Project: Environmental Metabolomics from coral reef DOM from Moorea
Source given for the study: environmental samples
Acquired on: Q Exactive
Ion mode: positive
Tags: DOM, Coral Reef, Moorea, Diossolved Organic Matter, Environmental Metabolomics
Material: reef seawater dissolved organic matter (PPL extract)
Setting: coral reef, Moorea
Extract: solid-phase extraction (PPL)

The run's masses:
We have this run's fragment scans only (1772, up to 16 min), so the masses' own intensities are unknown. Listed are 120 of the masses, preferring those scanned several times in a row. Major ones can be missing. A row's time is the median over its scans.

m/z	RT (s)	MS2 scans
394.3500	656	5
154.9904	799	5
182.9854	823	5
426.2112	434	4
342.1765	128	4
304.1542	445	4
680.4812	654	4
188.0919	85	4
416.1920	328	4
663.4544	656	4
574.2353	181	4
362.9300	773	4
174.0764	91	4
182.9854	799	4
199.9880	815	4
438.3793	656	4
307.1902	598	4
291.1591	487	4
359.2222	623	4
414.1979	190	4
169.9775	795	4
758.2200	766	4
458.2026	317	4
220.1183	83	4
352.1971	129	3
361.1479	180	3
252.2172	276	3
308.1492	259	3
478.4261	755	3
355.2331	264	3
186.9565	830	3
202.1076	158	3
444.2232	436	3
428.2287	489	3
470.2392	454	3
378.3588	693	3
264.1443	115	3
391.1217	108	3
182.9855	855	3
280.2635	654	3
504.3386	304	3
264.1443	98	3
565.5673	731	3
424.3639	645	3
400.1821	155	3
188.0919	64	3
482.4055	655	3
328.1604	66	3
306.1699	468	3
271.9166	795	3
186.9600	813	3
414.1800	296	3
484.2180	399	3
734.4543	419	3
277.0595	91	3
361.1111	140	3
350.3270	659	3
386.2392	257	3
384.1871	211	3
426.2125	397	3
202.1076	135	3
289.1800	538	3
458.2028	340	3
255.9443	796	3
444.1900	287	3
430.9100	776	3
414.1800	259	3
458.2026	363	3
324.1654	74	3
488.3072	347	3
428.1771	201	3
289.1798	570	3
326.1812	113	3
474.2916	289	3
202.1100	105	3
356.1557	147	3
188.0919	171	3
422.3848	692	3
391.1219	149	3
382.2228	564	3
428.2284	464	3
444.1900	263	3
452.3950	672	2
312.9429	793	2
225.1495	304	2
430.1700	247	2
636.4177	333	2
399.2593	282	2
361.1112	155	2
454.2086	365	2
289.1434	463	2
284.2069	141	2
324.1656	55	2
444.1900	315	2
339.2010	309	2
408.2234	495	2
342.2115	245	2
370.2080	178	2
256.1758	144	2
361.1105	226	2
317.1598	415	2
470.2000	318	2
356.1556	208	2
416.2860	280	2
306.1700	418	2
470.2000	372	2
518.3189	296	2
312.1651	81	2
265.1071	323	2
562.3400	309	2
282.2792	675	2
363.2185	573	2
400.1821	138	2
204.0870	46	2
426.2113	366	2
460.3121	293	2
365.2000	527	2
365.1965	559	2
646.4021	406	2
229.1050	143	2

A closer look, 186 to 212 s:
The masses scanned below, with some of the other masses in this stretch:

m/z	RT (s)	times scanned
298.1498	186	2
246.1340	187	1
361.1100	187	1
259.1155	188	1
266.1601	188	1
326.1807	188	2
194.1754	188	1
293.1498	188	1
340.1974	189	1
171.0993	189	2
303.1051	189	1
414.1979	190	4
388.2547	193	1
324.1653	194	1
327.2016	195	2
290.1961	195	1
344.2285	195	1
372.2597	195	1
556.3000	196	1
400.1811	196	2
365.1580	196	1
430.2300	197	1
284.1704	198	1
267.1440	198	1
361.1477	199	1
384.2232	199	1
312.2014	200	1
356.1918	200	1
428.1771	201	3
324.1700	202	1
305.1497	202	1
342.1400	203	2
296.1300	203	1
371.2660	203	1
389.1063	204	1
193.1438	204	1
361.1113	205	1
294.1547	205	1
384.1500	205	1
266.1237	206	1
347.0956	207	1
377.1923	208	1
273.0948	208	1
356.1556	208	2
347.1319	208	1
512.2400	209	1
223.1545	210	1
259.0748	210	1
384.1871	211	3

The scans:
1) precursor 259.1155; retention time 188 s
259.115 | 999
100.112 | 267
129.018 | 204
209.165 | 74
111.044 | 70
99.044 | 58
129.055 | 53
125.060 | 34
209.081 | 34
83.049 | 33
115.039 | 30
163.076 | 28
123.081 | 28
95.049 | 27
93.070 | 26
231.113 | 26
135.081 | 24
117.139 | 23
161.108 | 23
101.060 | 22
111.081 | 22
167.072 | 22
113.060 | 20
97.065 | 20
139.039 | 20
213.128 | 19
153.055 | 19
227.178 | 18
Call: Best ion formula, uncertain: C10H20NaO6+.

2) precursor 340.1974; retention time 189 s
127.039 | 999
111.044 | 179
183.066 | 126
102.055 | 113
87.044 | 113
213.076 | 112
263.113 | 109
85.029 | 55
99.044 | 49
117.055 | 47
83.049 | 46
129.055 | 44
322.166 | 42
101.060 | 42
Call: C14H30NO8+; most likely C14H26O8 as [M+NH4]+. No structure assigned.

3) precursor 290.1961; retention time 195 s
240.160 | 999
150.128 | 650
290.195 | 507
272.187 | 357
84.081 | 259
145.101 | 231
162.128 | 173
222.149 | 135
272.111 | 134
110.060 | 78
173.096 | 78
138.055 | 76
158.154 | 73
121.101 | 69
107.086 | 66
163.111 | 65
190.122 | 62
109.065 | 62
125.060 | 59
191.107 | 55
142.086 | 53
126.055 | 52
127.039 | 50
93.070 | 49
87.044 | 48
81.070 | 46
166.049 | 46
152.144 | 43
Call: Assigned product ions: 240.160 C13H22NO3+, 150.128 C10H16N+, 145.101 C11H13+, 84.081 C5H10N+. C14H28NO5+; most likely C14H27NO5 as [M+H]+. No structure assigned.

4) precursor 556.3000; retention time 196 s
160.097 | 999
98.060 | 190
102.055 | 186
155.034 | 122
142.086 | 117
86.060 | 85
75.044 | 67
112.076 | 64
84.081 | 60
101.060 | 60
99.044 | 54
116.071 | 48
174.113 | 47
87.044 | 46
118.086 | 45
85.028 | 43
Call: Formula candidates: C28H43N3NaO7+ 0.09. Fragments with one fitting formula: 160.097 C7H14NO3+, 155.034 C7H7O4+, 142.086 C7H12NO2+, 102.055 C4H8NO2+, 98.060 C5H8NO+.

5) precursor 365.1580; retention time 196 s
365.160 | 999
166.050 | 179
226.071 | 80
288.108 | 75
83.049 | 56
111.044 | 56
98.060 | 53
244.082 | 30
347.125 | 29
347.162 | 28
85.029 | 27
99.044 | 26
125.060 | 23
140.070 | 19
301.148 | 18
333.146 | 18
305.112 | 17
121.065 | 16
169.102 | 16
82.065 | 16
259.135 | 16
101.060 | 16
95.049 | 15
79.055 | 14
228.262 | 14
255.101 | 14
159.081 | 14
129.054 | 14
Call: Fragments with one fitting formula: 111.044 C6H7O2+, 99.044 C5H7O2+, 98.060 C5H8NO+, 85.029 C4H5O2+, 83.049 C5H7O+.

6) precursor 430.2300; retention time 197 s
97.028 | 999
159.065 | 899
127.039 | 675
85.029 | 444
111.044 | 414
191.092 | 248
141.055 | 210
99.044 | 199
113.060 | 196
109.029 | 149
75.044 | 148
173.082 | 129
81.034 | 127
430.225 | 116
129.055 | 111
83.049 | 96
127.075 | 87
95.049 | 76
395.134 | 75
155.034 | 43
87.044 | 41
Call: Best ion formula, uncertain: C17H36NO11+.

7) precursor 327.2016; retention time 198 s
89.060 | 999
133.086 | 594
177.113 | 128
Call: [M+H]+ of C14H30O8: heptaethylene glycol, OCCOCCOCCOCCOCCOCCOCCO. Class: Organooxygen compounds.
Chance of each structure for C14H30O8 [M+H]+:
  heptaethylene glycol, OCCOCCOCCOCCOCCOCCOCCO (0.99)
  something else (0.01)

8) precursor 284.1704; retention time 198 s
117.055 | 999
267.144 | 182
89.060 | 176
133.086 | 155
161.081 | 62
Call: [M+NH4]+ of C11H22O7; best candidate, uncertain: COC(=O)COCCOCCOCCOCCO. Class: Carboxylic acids and derivatives.
Chance of each structure for C11H22O7 [M+NH4]+:
  COC(=O)COCCOCCOCCOCCO (0.69)
  something else (0.31)

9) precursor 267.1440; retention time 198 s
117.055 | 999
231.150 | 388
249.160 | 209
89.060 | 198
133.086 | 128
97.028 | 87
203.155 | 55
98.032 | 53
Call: Elutes with scan 8, and the two masses fit one molecule, C11H22O7, as [M+NH4]+ there and [M+H]+ here. So this ion is probably C11H23O7+.

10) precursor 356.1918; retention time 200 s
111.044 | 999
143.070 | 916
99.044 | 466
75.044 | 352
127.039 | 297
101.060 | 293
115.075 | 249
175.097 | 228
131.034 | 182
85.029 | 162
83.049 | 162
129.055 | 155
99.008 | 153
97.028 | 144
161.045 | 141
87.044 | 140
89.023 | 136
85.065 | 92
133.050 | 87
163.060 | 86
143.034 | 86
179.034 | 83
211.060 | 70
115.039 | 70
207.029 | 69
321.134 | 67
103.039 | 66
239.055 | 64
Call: Formula candidates: C14H30NO9+ 0.89. The first would be C14H26O9 as [M+NH4]+. If C14H30NO9+: assigned product ions: 143.070 C7H11O3+, 111.044 C6H7O2+, 99.044 C5H7O2+, 75.044 C3H7O2+.

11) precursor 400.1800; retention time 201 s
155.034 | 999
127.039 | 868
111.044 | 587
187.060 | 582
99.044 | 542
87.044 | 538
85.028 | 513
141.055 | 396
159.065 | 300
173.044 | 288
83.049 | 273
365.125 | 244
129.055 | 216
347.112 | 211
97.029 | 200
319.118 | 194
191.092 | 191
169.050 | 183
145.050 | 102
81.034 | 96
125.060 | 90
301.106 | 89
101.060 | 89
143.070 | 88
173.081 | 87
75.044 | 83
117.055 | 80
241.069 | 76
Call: Assigned product ions: 187.060 C8H11O5+, 155.034 C7H7O4+, 127.039 C6H7O3+, 111.044 C6H7O2+. C15H30NO11+; most likely C15H26O11 as [M+NH4]+. No structure assigned. Class: Organooxygen compounds.

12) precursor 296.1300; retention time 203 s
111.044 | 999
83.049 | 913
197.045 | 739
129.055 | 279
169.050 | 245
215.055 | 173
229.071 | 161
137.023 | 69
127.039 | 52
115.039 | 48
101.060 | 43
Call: Fragments with one fitting formula: 129.055 C6H9O3+, 127.039 C6H7O3+, 111.044 C6H7O2+, 83.049 C5H7O+.

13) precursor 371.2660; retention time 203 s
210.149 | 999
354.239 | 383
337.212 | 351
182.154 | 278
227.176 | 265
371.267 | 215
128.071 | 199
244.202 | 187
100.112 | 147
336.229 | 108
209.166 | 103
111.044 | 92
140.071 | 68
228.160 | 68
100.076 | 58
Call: Fragment formulas: 354.239 C18H32N3O4+, 210.149 C12H20NO2+, 182.154 C11H20NO+. Likely N'-[6-[(6-amino-6-oxohexanoyl)amino]hexyl]hexanediamide, NC(=O)CCCCC(=O)NCCCCCCNC(=O)CCCCC(N)=O (C18H34N4O4, [M+H]+).
Chance of each structure for C18H34N4O4 [M+H]+:
  N'-[6-[(6-amino-6-oxohexanoyl)amino]hexyl]hexanediamide, NC(=O)CCCCC(=O)NCCCCCCNC(=O)CCCCC(N)=O (0.76)
  something else (0.24)

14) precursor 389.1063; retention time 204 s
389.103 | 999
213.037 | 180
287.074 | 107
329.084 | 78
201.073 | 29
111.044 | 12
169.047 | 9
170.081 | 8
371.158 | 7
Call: Neutral losses: C2H4O2 to 329.084. Fragments with one fitting formula: 111.044 C6H7O2+.

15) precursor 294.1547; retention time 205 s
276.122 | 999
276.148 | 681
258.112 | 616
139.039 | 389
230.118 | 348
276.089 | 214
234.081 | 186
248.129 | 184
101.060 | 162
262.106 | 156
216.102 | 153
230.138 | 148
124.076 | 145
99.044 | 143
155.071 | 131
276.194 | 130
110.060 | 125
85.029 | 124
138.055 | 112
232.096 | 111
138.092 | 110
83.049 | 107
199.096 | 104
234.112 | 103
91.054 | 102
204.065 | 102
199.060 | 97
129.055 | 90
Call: Best ion formula, uncertain: C12H24NO7+. The call may need more than this one scan.

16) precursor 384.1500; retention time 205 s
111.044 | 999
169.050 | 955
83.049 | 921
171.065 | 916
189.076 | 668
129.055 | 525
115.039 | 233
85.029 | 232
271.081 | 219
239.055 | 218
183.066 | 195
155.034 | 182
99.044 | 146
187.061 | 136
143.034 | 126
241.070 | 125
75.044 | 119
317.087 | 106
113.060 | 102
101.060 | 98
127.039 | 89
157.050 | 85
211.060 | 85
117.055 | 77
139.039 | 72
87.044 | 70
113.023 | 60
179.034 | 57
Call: C14H26NO11+; most likely C14H22O11 as [M+NH4]+. No structure assigned.

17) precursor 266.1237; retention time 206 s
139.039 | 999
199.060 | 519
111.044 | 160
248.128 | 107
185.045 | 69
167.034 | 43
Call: C10H20NO7+; most likely C10H16O7 as [M+NH4]+. No structure assigned.

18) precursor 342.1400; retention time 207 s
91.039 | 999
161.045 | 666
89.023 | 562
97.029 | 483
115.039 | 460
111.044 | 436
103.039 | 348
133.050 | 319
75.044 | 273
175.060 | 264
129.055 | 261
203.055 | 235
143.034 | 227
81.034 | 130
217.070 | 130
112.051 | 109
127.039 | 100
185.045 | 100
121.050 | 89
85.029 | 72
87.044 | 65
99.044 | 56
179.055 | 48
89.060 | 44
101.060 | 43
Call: C12H24NO10+; most likely C12H20O10 as [M+NH4]+. No structure assigned.

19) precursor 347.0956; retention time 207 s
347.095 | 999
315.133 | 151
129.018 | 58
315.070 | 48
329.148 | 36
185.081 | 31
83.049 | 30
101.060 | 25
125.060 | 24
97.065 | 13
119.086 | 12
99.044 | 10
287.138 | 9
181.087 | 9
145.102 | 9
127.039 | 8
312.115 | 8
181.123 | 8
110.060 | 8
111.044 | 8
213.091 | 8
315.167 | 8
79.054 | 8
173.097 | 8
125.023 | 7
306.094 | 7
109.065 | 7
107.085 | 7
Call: Comes out with scan 18, and together they fit one molecule, C12H20O10, as [M+NH4]+ there and [M+Na]+ here. The ion is then C12H20NaO10+.

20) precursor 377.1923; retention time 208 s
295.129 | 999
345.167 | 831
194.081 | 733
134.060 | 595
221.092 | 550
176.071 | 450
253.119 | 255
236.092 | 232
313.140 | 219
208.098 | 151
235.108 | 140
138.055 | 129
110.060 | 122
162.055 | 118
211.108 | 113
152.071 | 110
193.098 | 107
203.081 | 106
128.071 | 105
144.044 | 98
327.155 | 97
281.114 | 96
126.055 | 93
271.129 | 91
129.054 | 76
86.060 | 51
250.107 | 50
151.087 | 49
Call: Assigned product ions: 345.167 C15H25N2O7+, 295.129 C14H19N2O5+, 194.081 C10H12NO3+, 134.060 C8H8NO+. C16H29N2O8+; most likely C16H28N2O8 as [M+H]+. No structure assigned.

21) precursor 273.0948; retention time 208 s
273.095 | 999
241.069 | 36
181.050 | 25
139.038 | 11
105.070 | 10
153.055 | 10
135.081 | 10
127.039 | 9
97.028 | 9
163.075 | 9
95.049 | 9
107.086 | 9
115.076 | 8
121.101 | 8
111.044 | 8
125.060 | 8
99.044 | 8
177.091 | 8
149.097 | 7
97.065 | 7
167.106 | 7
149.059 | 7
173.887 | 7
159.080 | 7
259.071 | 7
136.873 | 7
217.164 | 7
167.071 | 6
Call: Best ion formula, uncertain: C10H18NaO7+. Another ion of the same compound would help confirm this.

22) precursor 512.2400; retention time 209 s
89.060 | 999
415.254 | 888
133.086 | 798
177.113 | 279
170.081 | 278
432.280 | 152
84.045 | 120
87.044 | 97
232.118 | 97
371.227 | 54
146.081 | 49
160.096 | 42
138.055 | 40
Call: Composition C18H42NO13S+; not identified further. Class: Organic sulfuric acids and derivatives.

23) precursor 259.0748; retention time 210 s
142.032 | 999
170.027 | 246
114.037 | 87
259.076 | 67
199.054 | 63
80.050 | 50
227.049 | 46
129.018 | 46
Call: Peaks explained: 170.027 C7H8NO2S+, 142.032 C6H8NOS+, 114.037 C5H8NS+. C10H15N2O4S+; most likely C10H14N2O4S as [M+H]+. No structure assigned. Class: Carboxylic acids and derivatives.

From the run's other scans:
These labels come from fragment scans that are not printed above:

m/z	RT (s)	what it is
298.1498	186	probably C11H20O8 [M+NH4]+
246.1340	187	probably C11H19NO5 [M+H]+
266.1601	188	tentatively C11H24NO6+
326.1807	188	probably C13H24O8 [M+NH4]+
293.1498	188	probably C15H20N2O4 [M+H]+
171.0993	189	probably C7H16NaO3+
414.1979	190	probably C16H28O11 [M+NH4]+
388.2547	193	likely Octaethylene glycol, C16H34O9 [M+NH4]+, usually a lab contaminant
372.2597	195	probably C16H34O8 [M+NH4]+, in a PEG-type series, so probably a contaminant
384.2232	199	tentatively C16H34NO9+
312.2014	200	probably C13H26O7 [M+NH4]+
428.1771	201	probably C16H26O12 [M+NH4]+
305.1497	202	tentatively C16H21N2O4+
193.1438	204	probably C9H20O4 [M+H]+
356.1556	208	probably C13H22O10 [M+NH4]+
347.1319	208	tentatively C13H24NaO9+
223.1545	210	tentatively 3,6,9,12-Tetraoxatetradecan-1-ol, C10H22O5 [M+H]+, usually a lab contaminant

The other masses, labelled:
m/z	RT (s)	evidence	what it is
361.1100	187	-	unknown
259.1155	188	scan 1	tentatively C10H20NaO6+
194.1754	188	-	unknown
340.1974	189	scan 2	probably C14H26O8 [M+NH4]+
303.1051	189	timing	probably [M+Na]+ of the molecule that gives 298.1498 (C11H20O8)
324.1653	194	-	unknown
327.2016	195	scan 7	heptaethylene glycol, C14H30O8 [M+H]+, usually a lab contaminant
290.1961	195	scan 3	probably C14H27NO5 [M+H]+
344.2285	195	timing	probably [M+NH4]+ of the molecule that gives 327.2016 (heptaethylene glycol), usually a lab contaminant
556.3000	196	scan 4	unknown
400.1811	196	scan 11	probably C15H26O11 [M+NH4]+
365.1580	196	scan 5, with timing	probably [M+K]+ of the molecule that gives 327.2016 (heptaethylene glycol), usually a lab contaminant
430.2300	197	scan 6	tentatively C17H36NO11+
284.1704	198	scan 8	tentatively COC(=O)COCCOCCOCCOCCO, C11H22O7 [M+NH4]+, usually a lab contaminant
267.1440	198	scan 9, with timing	probably [M+H]+ of the molecule that gives 284.1704 (tentatively COC(=O)COCCOCCOCCOCCO), usually a lab contaminant
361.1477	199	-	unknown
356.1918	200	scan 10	unknown
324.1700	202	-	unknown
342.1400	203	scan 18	probably C12H20O10 [M+NH4]+
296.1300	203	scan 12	unknown
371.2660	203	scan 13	likely N'-[6-[(6-amino-6-oxohexanoyl)amino]hexyl]hexanediamide, C18H34N4O4 [M+H]+, usually a lab contaminant
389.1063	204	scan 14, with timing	probably [M+Na]+ of the molecule that gives 384.1500 (C14H22O11)
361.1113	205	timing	probably [M+Na]+ of the molecule that gives 356.1556 (C13H22O10)
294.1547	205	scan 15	tentatively C12H24NO7+
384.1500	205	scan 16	probably C14H22O11 [M+NH4]+
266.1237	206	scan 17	probably C10H16O7 [M+NH4]+
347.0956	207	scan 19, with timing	probably [M+Na]+ of the molecule that gives 342.1400 (C12H20O10)
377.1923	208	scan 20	probably C16H28N2O8 [M+H]+
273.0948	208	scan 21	tentatively C10H18NaO7+
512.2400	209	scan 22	C18H42NO13S+
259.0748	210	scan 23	probably C10H14N2O4S [M+H]+
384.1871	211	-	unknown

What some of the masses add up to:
- At 186 s, 2 masses probably come from one molecule, C11H20O8: 298.1498 [M+NH4]+ and 303.1051 [M+Na]+.
- At 195 s, 3 masses probably come from one molecule, heptaethylene glycol (C14H30O8), usually a lab contaminant: 327.2016 [M+H]+, 344.2285 [M+NH4]+ and 365.1580 [M+K]+.
- At 198 s, 2 masses probably come from one molecule, tentatively COC(=O)COCCOCCOCCOCCO (C11H22O7), usually a lab contaminant: 284.1704 [M+NH4]+ and 267.1440 [M+H]+.
- At 203 s, 2 masses probably come from one molecule, C12H20O10: 342.1400 [M+NH4]+ and 347.0956 [M+Na]+.
- At 205 s, 2 masses probably come from one molecule, C14H22O11: 384.1500 [M+NH4]+ and 389.1063 [M+Na]+.
- At 208 s, 2 masses probably come from one molecule, C13H22O10: 356.1556 [M+NH4]+ and 361.1113 [M+Na]+.